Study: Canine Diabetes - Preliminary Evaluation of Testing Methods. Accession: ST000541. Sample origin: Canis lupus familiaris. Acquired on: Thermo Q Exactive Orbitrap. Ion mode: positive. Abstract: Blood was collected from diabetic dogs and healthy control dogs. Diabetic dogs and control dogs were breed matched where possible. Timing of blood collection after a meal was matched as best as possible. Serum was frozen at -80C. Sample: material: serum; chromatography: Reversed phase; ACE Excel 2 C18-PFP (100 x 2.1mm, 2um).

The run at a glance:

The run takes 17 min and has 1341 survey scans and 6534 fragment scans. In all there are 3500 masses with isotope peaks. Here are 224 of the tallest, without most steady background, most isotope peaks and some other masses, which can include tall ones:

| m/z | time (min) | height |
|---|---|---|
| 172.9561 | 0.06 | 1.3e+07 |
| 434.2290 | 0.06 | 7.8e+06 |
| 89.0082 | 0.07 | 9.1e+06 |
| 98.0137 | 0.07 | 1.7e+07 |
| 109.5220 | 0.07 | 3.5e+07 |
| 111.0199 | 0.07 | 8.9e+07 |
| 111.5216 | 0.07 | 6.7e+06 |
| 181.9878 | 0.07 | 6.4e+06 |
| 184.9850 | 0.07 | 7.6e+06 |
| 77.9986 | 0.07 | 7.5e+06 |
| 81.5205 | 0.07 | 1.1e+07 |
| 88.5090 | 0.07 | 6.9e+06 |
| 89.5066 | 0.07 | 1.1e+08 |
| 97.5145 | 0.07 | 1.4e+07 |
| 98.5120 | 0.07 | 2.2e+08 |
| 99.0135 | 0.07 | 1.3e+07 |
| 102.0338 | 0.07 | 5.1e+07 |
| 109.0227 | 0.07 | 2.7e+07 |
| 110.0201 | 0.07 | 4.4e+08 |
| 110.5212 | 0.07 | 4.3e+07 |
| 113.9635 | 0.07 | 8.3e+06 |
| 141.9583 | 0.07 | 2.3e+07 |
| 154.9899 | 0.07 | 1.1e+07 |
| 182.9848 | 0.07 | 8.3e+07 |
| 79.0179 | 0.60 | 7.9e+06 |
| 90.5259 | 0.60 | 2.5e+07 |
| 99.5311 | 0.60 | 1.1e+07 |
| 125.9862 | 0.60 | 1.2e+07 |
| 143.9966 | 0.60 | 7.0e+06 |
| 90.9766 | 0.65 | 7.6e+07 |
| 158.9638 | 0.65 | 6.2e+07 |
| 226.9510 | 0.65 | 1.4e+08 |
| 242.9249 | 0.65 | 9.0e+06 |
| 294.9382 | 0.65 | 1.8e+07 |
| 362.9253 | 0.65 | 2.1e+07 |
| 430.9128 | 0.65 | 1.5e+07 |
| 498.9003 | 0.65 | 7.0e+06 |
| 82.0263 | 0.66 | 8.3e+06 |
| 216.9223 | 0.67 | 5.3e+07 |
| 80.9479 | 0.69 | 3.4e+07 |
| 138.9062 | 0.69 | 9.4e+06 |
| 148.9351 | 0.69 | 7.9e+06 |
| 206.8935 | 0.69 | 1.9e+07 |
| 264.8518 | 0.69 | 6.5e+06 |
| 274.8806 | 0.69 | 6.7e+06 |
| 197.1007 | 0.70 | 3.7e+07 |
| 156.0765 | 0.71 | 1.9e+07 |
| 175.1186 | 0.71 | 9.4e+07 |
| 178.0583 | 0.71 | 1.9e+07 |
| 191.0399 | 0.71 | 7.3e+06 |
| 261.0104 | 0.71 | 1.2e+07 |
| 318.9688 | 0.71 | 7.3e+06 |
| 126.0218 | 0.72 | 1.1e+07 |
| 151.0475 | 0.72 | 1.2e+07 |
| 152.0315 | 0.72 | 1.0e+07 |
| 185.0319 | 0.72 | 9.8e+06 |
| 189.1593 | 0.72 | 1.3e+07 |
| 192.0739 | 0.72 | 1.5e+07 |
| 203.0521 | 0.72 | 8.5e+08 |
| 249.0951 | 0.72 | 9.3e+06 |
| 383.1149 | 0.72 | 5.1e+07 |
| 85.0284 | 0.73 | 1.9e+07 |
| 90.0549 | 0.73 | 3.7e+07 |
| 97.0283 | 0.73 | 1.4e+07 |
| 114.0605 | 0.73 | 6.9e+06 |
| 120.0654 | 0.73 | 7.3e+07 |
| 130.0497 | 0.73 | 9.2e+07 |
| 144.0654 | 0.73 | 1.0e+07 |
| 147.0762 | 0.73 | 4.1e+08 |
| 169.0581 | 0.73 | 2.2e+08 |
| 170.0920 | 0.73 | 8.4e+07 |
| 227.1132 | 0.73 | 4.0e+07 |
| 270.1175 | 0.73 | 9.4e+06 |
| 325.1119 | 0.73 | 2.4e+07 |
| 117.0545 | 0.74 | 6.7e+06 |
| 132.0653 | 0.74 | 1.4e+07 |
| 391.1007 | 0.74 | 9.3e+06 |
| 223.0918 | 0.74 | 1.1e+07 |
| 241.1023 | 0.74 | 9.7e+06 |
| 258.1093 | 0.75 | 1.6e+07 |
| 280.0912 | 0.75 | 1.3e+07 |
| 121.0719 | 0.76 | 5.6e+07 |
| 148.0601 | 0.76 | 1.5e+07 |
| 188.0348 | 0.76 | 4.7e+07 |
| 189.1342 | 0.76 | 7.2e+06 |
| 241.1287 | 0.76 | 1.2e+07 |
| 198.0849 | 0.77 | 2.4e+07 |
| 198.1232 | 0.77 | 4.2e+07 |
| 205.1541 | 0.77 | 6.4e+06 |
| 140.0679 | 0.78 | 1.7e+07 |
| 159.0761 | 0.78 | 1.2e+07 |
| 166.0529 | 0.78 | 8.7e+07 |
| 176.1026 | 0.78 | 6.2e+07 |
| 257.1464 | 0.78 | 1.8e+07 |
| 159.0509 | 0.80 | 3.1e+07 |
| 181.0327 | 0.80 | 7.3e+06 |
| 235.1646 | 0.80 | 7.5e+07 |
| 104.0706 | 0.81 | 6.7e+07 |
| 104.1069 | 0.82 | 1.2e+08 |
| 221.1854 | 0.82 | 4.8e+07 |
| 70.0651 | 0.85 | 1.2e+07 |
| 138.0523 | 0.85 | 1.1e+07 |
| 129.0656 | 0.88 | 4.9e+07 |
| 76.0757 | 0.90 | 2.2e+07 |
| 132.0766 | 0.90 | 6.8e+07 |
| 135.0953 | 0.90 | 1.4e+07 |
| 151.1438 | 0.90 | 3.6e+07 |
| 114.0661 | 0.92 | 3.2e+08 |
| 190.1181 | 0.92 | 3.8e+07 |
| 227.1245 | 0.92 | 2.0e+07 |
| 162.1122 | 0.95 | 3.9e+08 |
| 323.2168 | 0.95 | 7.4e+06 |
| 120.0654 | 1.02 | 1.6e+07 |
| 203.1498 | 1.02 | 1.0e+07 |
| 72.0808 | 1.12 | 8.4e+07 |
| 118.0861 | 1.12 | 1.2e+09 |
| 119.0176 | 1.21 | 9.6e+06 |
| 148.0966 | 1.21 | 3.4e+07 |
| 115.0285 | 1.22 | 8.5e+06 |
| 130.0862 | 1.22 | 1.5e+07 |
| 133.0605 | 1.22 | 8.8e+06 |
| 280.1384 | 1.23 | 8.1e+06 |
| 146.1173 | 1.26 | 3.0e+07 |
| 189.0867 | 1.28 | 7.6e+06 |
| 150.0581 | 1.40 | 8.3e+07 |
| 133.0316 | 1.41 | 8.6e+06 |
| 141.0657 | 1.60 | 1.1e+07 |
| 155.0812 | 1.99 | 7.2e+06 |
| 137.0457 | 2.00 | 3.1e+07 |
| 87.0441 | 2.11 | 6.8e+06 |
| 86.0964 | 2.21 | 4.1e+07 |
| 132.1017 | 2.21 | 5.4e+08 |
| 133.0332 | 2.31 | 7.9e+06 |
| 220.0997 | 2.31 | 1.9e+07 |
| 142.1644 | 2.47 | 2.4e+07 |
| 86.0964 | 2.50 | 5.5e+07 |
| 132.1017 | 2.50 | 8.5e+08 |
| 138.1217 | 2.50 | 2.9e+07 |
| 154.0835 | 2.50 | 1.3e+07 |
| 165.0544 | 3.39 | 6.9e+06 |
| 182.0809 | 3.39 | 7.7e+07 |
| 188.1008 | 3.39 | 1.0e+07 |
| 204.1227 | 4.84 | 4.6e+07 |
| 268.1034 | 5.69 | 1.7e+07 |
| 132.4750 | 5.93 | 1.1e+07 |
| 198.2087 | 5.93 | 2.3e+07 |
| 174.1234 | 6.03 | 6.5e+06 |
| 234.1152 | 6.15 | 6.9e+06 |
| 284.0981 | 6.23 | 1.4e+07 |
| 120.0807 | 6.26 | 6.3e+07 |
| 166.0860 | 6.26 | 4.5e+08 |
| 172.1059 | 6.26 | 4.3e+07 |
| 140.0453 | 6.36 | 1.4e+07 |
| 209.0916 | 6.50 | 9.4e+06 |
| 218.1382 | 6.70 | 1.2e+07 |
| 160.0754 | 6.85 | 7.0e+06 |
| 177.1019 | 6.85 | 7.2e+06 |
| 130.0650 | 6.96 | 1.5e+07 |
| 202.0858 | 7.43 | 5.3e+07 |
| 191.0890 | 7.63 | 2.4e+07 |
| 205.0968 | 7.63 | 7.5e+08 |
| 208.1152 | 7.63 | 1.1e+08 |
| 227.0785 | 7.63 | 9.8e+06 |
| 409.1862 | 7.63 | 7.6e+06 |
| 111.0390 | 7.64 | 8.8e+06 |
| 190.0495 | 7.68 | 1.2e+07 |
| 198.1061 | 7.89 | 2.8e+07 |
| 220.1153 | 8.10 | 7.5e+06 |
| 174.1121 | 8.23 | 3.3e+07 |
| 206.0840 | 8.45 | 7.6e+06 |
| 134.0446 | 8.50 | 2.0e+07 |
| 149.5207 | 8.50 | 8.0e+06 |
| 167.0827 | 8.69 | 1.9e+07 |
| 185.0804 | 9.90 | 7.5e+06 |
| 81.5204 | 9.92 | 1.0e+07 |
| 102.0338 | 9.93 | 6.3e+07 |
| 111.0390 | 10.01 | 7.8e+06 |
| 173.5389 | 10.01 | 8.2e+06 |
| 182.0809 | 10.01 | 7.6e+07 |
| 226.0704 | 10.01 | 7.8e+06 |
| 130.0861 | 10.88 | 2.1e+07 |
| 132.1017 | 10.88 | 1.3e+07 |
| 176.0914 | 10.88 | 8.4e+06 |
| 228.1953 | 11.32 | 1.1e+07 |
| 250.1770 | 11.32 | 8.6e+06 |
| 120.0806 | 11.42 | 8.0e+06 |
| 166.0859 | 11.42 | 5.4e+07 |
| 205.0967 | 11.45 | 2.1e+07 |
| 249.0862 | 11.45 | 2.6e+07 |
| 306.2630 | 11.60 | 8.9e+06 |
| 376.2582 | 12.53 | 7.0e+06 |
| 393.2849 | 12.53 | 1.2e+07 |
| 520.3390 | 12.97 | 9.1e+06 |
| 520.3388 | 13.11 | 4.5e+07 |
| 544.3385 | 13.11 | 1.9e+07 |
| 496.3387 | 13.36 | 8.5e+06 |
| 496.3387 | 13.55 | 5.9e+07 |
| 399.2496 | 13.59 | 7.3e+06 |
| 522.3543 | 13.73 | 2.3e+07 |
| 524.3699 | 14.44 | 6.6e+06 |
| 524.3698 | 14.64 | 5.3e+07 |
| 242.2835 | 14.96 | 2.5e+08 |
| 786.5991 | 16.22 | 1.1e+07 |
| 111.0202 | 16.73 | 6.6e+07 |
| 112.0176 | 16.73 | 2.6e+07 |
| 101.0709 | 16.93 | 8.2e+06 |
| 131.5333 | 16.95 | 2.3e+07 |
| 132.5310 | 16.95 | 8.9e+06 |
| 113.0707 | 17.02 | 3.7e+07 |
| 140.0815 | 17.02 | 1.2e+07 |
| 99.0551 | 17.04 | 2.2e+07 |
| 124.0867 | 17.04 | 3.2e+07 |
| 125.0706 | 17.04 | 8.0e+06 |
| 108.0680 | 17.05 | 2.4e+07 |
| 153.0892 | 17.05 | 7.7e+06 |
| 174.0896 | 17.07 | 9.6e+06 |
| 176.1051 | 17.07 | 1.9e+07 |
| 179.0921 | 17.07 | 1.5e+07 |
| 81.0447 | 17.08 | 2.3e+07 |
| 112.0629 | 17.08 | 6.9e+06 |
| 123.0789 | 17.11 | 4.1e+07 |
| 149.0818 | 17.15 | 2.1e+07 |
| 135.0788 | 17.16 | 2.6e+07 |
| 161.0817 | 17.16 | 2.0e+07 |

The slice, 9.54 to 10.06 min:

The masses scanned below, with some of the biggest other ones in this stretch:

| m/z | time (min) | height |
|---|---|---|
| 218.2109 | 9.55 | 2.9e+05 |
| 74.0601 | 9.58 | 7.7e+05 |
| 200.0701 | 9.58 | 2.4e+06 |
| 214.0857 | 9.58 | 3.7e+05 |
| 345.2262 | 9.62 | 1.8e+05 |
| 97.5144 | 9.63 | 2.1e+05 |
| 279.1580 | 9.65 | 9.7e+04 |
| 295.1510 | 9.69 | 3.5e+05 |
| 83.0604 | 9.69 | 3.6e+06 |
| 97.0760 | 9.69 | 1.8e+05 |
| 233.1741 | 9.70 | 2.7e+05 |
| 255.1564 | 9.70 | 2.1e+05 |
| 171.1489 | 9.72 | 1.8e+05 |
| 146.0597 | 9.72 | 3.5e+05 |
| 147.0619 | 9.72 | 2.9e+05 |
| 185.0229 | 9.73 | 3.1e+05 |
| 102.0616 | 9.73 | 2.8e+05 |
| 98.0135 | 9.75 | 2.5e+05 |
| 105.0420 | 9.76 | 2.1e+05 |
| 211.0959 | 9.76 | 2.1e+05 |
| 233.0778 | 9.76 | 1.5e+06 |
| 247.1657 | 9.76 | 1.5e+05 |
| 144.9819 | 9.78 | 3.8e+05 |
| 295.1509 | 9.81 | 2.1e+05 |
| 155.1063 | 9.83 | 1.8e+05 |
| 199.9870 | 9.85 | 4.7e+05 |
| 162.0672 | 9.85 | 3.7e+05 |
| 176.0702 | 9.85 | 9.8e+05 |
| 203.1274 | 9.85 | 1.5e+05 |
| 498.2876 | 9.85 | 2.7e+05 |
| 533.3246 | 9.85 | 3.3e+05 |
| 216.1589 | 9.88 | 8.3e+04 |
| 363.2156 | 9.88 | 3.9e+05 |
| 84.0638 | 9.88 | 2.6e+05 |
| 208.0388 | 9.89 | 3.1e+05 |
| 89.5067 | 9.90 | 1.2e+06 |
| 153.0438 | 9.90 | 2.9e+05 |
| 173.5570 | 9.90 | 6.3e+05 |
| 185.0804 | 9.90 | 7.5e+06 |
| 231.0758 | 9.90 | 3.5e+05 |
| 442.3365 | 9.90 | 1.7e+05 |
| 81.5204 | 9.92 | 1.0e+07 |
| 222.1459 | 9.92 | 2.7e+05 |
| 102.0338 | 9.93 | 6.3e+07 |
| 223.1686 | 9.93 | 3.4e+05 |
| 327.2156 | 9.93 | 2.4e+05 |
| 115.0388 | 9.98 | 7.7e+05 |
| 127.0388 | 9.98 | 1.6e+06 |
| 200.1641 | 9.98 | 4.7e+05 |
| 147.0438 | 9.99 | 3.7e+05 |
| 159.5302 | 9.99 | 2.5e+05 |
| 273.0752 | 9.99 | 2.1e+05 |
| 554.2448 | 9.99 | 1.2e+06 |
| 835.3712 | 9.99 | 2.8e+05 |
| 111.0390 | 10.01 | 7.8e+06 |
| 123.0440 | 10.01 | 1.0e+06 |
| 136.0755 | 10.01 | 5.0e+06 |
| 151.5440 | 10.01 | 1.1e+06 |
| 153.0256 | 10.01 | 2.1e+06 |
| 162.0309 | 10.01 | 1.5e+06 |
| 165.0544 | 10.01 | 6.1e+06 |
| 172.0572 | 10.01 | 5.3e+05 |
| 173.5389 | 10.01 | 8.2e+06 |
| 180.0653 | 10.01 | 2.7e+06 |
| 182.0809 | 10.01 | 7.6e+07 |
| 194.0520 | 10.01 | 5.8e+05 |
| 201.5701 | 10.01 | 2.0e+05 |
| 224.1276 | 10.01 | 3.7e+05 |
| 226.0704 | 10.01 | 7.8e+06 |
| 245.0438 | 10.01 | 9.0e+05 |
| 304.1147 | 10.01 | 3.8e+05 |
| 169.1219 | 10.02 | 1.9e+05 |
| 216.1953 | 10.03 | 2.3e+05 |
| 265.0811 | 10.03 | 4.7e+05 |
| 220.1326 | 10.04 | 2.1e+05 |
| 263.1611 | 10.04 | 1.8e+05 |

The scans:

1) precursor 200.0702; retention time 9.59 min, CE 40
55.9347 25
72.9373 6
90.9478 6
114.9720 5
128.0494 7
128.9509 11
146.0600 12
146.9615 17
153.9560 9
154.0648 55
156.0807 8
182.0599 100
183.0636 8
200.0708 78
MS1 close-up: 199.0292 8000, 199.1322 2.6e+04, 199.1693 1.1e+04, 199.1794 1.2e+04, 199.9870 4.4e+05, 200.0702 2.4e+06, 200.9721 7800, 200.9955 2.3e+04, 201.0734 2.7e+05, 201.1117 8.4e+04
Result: [M+H]+ of C12H9NO2, probably 3-quinolin-2-ylprop-2-enoic acid, O=C(O)C=Cc1ccc2ccccc2n1. Confidence 0.71.
Peak formulas, by exact mass:
  200.0708 = precursor
  182.0599 = C12H8NO+ loss of H2O
  156.0807 = C11H10N+ loss of CO2
  154.0648 = C11H8N+ loss of CH2O2
  146.0600 = C9H8NO+ loss of C3H2O
  128.0494 = C9H6N+ loss of C3H4O2
Possible structures for C12H9NO2 [M+H]+ (probability):
  0.71 3-quinolin-2-ylprop-2-enoic acid, O=C(O)C=Cc1ccc2ccccc2n1
  0.29 something else

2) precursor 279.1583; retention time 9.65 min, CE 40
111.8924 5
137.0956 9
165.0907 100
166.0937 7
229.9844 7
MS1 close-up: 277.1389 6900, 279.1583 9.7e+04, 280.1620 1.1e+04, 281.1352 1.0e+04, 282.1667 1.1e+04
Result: Ion C16H23O4+, likely [M+H]+ of C16H22O4; structure open. Confidence 0.94.
Peak formulas, by exact mass:
  165.0907 = C10H13O2+
  137.0956 = C9H13O+
Possible structures for C16H22O4 [M+H]+ (probability):
  0.11 alpha-Cehc, Cc1c(C)c2c(c(C)c1O)CCC(C)(CCC(=O)O)O2
  0.11 Cc1c(C)c2c(c(C)c1O)CC(CC(=O)O)C(C)(C)O2
  0.04 CCC1(C(=O)OC)CCc2c(C)c(O)c(C)c(C)c2O1
  0.04 alpha-tocopheronolactone, Cc1c(C)c(O)c(CCC2(C)CCC(=O)O2)c(C)c1O
  0.03 CCOC(=O)C1(C)CCc2c(C)c(O)c(C)c(C)c2O1
  0.67 something else

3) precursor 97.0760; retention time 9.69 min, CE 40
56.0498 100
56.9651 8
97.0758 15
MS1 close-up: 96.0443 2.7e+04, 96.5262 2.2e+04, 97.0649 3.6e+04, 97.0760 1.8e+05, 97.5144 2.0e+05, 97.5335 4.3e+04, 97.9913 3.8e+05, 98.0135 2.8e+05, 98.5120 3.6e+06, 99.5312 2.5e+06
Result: Composition C5H9N2+; not identified further. Confidence 1.00. Likely class: Azoles.
Peak formulas, by exact mass:
  97.0758 = precursor
  56.0498 = C3H6N+ loss of C2H3N

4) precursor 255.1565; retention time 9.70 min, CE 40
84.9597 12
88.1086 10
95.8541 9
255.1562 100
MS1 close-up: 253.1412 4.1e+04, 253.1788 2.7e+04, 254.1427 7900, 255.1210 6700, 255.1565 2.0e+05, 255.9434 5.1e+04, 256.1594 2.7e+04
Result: Composition C12H24NaO4+; not identified further. This ion alone may not settle the call.

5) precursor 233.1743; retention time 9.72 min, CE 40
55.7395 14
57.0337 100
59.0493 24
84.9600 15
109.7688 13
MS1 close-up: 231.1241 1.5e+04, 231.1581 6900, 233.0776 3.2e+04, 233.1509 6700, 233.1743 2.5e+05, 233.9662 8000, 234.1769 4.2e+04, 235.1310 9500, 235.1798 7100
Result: Composition C12H25O4+; not identified further. Confidence 0.97.
Peak formulas, by exact mass:
  59.0493 = C3H7O+
  57.0337 = C3H5O+

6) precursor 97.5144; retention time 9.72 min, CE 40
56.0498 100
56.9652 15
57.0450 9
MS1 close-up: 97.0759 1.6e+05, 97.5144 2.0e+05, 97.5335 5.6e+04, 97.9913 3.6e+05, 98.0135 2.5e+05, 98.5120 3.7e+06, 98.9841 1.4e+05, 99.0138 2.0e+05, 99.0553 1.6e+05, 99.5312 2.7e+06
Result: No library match. No formula scored well. The spectrum may be mixed.

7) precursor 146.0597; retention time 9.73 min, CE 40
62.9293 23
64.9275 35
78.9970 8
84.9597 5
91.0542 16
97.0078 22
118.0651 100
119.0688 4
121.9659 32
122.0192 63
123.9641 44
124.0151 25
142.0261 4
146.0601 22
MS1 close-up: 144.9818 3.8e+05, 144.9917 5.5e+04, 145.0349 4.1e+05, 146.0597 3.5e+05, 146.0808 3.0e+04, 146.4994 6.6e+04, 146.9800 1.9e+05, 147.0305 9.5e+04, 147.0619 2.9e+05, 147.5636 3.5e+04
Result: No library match. No formula scored well. Losses from the precursor: CO to 118.0651.

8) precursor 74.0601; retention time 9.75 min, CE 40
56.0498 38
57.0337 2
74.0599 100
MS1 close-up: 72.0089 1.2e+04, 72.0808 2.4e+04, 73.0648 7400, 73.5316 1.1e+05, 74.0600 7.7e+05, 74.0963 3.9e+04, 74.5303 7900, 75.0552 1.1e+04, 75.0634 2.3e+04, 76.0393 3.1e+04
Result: Ion C3H8NO+, likely [M+H]+ of C3H7NO; structure open. Confidence 0.95.
Peak formulas, by exact mass:
  74.0599 = precursor
  57.0337 = C3H5O+ loss of NH3
  56.0498 = C3H6N+ loss of H2O
Possible structures for C3H7NO [M+H]+ (probability):
  0.24 Aminoacetone, CC(=O)CN
  0.06 Acetone oxime, CC(C)=NO
  0.03 N-Methylacetamide, CNC(C)=O
  0.03 3-Aminopropanal, NCCC=O
  0.64 something else

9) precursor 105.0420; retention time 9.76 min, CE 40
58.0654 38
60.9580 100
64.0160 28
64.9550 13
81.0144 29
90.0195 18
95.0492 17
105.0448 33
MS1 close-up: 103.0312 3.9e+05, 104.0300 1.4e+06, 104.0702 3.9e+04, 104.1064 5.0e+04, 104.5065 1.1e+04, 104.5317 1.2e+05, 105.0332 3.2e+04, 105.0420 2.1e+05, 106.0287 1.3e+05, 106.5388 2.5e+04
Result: Composition C4H6N2Na+; not identified further. This ion alone may not settle the call. Some main peaks are unassigned, so the spectrum may be mixed.

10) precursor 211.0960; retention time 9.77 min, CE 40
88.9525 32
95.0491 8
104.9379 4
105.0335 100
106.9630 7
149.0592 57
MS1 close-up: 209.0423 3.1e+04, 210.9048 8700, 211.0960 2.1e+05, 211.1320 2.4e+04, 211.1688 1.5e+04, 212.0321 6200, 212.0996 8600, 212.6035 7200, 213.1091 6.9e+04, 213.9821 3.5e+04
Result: [M+H]+ of C11H14O4, probably 2-(2-Hydroxyethoxy)ethyl benzoate, O=C(OCCOCCO)c1ccccc1. Confidence 0.73. Likely class: Benzene and substituted derivatives.
Peak formulas, by exact mass:
  149.0592 = C9H9O2+ loss of C2H6O2
  105.0335 = C7H5O+ benzoyl
  95.0491 = C6H7O+
Possible structures for C11H14O4 [M+H]+ (probability):
  0.73 2-(2-Hydroxyethoxy)ethyl benzoate, O=C(OCCOCCO)c1ccccc1
  0.27 something else

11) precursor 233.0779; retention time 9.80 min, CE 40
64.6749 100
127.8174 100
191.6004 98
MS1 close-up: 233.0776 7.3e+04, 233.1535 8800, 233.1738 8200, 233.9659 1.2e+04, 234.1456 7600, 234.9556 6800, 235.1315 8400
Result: Comes out with scan 10, and the two masses fit one molecule, C11H14O4, as [M+H]+ there and [M+Na]+ here. So this ion is probably C11H14NaO4+.

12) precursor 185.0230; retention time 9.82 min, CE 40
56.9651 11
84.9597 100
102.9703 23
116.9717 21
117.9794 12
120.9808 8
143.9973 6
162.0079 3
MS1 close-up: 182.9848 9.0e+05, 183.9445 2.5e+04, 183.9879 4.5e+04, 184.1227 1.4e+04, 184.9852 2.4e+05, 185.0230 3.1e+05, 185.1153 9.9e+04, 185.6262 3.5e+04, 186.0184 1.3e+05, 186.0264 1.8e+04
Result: Likely inorganic or metal-containing ion. Confidence 0.80. The spectrum may be mixed.

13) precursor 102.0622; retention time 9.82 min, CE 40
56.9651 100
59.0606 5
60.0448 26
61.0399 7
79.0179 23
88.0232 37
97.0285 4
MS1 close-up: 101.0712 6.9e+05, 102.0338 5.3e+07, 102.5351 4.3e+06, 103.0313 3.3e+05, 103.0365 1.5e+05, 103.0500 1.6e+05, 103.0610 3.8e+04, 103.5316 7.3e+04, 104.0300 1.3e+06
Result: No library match. No formula scored well. The spectrum may be mixed.

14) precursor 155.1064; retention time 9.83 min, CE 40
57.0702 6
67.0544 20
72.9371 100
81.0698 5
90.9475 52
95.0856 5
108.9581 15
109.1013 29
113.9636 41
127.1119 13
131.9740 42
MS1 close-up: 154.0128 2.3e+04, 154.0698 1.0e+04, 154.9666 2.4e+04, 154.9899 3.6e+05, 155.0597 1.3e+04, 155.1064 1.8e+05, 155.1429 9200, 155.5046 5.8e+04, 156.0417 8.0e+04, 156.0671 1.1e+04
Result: Ion C9H15O2+, likely [M+H]+ of C9H14O2; structure open. Some main peaks are unassigned, so the spectrum may be mixed. The spectrum may be mixed.

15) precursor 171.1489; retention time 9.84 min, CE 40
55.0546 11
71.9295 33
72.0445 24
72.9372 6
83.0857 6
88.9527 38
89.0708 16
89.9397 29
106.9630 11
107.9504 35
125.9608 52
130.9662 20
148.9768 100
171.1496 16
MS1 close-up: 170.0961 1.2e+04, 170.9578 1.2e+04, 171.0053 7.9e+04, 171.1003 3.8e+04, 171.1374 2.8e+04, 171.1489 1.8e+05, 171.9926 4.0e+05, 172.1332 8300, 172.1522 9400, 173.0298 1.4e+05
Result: Tentative composition C9H19N2O+. Some main peaks are unassigned, so the spectrum may be mixed.

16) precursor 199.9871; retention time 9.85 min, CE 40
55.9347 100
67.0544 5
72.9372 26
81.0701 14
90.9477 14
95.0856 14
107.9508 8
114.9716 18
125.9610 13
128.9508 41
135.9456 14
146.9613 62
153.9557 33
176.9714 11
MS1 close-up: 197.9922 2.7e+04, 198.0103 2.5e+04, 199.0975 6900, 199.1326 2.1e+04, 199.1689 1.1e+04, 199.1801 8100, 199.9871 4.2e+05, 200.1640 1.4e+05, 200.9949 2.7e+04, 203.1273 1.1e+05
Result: Likely inorganic or metal-containing ion. Confidence 0.80.

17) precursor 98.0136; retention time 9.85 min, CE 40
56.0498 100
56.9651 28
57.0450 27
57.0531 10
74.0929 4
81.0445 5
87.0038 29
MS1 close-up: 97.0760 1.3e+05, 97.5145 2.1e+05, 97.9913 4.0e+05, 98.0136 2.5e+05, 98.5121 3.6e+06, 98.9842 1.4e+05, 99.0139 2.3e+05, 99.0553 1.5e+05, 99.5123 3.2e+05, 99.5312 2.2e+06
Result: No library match. No formula scored well. The spectrum may be mixed.

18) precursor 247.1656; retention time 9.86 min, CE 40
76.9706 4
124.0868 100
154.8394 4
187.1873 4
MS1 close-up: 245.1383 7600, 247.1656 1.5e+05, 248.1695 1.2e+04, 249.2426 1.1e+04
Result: Composition C12H19N6+; not identified further. A better scan would help confirm this. Confidence 0.95.
Peak formulas, by exact mass:
  124.0868 = C6H10N3+

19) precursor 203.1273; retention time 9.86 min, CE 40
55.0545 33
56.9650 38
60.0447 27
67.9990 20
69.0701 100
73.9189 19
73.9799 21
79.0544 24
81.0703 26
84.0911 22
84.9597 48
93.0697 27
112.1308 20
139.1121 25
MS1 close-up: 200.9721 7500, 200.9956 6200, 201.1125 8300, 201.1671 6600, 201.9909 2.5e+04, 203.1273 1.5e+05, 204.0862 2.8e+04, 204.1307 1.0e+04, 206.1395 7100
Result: Composition C10H19O4+; not identified further. Confidence 0.93.
Peak formulas, by exact mass:
  139.1121 = C9H15O+ loss of CH2O2 + H2O
  93.0697 = C7H9+
  81.0703 = C6H9+
  79.0544 = C6H7+
  69.0701 = C5H9+
  55.0545 = C4H7+

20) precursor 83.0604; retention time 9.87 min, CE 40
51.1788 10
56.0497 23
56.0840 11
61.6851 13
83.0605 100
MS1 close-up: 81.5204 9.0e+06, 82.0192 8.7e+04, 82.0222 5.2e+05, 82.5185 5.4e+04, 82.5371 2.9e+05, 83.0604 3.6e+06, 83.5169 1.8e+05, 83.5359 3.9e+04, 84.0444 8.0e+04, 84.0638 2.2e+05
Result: Composition C4H7N2+; not identified further.

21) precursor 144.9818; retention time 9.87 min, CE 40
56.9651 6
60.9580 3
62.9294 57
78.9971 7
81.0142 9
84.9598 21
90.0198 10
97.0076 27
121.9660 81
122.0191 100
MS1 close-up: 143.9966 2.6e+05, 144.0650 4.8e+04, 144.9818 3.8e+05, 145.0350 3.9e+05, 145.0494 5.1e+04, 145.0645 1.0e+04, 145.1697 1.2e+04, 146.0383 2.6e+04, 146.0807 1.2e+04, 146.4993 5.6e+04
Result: Likely inorganic or metal-containing ion. Confidence 0.80. The spectrum may be mixed.

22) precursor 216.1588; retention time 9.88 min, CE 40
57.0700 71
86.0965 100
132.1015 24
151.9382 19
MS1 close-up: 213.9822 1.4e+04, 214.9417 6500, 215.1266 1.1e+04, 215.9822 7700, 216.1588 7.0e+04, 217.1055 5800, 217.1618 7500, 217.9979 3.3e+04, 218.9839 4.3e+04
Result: Ion C11H22NO3+, likely [M+H]+ of C11H21NO3; structure open. Confidence 0.99. Likely class: Carboxylic acids and derivatives.
Peak formulas, by exact mass:
  132.1015 = C6H14NO2+ loss of C5H8O
  86.0965 = C5H12N+
  57.0700 = C4H9+

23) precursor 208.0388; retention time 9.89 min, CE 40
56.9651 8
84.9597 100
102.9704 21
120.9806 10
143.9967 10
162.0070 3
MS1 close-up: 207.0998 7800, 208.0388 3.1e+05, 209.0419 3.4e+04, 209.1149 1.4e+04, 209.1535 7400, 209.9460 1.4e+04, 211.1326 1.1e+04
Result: Likely inorganic or metal-containing ion. Confidence 0.80.

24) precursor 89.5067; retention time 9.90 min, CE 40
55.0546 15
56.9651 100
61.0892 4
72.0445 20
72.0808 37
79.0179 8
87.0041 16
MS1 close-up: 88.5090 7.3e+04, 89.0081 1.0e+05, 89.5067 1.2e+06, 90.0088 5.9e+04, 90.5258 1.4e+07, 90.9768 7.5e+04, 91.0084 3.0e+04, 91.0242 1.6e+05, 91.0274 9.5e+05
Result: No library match. No formula scored well.

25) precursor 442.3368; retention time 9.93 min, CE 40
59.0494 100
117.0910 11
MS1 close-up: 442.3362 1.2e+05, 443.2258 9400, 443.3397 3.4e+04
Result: [M+NH4]+ of C21H44O8; best candidate, uncertain: PPG (7), CC(O)COC(C)COC(C)COC(C)COC(C)COC(C)COC(C)CO. Confidence 0.64. Likely class: Organooxygen compounds.
Peak formulas, by exact mass:
  117.0910 = C6H13O2+
  59.0494 = C3H7O+
Possible structures for C21H44O8 [M+NH4]+ (probability):
  0.64 PPG (7), CC(O)COC(C)COC(C)COC(C)COC(C)COC(C)COC(C)CO
  0.36 something else

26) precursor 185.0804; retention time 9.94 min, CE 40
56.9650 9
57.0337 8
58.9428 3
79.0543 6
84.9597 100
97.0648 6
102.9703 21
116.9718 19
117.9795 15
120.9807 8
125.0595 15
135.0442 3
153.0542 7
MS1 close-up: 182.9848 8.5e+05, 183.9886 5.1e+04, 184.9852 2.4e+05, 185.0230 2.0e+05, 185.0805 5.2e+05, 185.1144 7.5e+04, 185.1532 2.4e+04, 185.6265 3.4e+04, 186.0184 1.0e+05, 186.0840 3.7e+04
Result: Tentative composition C9H13O4+. Some main peaks are unassigned, so the spectrum may be mixed. The spectrum may be mixed.

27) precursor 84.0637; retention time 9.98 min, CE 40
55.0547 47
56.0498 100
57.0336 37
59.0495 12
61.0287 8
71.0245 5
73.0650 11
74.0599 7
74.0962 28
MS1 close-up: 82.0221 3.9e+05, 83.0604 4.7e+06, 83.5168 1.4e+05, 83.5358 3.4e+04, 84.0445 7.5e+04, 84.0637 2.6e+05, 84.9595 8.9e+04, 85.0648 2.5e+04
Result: Composition C4H7N2+; not identified further. What was isolated is the M+1 isotope of that ion. The spectrum may be mixed.

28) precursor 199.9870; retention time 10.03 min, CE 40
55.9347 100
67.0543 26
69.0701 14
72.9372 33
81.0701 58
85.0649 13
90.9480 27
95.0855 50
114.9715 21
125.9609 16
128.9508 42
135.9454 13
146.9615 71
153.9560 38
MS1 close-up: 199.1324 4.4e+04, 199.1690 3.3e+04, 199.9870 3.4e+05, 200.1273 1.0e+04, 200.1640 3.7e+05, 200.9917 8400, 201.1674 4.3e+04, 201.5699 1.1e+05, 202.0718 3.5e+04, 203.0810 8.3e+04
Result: Reads as iron adduct ion (FeC5H8N2O3+). Confidence 0.97. The spectrum may be mixed.

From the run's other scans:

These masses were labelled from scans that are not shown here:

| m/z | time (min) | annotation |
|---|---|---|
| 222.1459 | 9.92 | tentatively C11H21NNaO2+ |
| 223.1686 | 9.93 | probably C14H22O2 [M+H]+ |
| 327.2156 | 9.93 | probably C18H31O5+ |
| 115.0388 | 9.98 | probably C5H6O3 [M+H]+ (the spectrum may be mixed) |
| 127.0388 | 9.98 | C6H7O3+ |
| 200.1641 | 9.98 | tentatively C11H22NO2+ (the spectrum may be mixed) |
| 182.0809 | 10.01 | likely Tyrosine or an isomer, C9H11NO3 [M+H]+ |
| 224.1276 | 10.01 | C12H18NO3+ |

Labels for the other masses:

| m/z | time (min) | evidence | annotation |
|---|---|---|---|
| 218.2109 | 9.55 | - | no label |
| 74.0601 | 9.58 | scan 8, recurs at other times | probably C3H7NO [M+H]+ (perhaps background, or a peak's tail) |
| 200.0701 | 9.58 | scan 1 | likely 3-quinolin-2-ylprop-2-enoic acid, C12H9NO2 [M+H]+ |
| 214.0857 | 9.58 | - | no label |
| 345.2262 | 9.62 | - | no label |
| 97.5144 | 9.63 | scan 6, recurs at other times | no label (perhaps background, or a peak's tail) |
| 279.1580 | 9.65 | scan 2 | probably C16H22O4 [M+H]+ |
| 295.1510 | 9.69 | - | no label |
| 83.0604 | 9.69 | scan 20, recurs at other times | probably C4H7N2+ (perhaps background, or a peak's tail) |
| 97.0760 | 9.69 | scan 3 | C5H9N2+ |
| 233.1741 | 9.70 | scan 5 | C12H25O4+ |
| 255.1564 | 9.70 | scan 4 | probably C12H24NaO4+ |
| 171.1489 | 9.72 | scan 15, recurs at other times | tentatively C9H19N2O+ (the spectrum may be mixed) (perhaps background, or a peak's tail) |
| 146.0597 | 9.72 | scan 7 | no label |
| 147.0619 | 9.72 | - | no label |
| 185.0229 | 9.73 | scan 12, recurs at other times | probably an inorganic or metal-containing ion (perhaps background, or a peak's tail) |
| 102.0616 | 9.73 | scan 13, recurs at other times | no label (perhaps background, or a peak's tail) |
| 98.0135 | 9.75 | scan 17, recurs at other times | no label (perhaps background, or a peak's tail) |
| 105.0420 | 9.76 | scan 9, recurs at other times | probably C4H6N2Na+ (the spectrum may be mixed) (perhaps background, or a peak's tail) |
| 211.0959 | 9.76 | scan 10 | likely 2-(2-Hydroxyethoxy)ethyl benzoate, C11H14O4 [M+H]+, usually a lab contaminant |
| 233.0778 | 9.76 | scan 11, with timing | probably [M+Na]+ of the molecule that gives 211.0959 (likely 2-(2-Hydroxyethoxy)ethyl benzoate), usually a lab contaminant |
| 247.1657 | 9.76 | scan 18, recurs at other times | probably C12H19N6+ (perhaps background, or a peak's tail) |
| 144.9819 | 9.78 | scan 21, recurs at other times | probably an inorganic or metal-containing ion (perhaps background, or a peak's tail) |
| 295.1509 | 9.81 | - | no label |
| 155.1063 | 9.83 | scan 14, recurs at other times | probably C9H14O2 [M+H]+ (the spectrum may be mixed) (perhaps background, or a peak's tail) |
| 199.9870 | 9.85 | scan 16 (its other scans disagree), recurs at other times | probably an inorganic or metal-containing ion (perhaps background, or a peak's tail) |
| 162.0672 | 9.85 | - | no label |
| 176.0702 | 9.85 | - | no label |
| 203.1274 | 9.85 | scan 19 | C10H19O4+ |
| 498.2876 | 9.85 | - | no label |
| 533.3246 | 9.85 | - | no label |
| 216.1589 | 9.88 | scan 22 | probably C11H21NO3 [M+H]+ |
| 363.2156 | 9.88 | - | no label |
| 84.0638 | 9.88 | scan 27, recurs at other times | perhaps an isotope peak of C4H7N2+ (perhaps background, or a peak's tail) |
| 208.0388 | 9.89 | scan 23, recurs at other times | probably an inorganic or metal-containing ion (perhaps background, or a peak's tail) |
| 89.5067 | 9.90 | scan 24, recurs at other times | no label (perhaps background, or a peak's tail) |
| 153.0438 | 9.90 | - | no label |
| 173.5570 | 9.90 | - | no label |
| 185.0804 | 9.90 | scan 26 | tentatively C9H13O4+ (the spectrum may be mixed) |
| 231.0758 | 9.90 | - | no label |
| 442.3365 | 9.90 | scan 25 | tentatively PPG (7), C21H44O8 [M+NH4]+, usually a lab contaminant |
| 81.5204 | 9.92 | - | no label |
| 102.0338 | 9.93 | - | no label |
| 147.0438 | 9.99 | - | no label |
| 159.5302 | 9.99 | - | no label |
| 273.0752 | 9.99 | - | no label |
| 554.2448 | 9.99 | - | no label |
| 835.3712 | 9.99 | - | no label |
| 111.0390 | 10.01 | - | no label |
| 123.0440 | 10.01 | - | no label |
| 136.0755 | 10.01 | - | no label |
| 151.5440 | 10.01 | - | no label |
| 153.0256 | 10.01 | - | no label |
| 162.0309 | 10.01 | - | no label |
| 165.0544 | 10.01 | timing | probably [M+H-NH3]+ of the molecule that gives 182.0809 (likely Tyrosine or an isomer) |
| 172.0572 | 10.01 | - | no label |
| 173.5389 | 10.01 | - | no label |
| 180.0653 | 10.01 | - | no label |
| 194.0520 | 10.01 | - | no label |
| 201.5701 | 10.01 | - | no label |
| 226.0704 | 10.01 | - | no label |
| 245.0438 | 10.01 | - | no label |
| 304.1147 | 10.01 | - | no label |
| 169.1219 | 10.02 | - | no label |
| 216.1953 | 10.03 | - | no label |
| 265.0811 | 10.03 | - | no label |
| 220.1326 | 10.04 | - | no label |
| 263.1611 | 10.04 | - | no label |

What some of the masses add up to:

- At 9.76 min, 2 masses probably come from one molecule, likely 2-(2-Hydroxyethoxy)ethyl benzoate (C11H14O4), usually a lab contaminant: 211.0959 [M+H]+ and 233.0778 [M+Na]+.
- At 10.01 min, 2 masses probably come from one molecule, likely Tyrosine or an isomer (C9H11NO3): 182.0809 [M+H]+ and 165.0544 [M+H-NH3]+.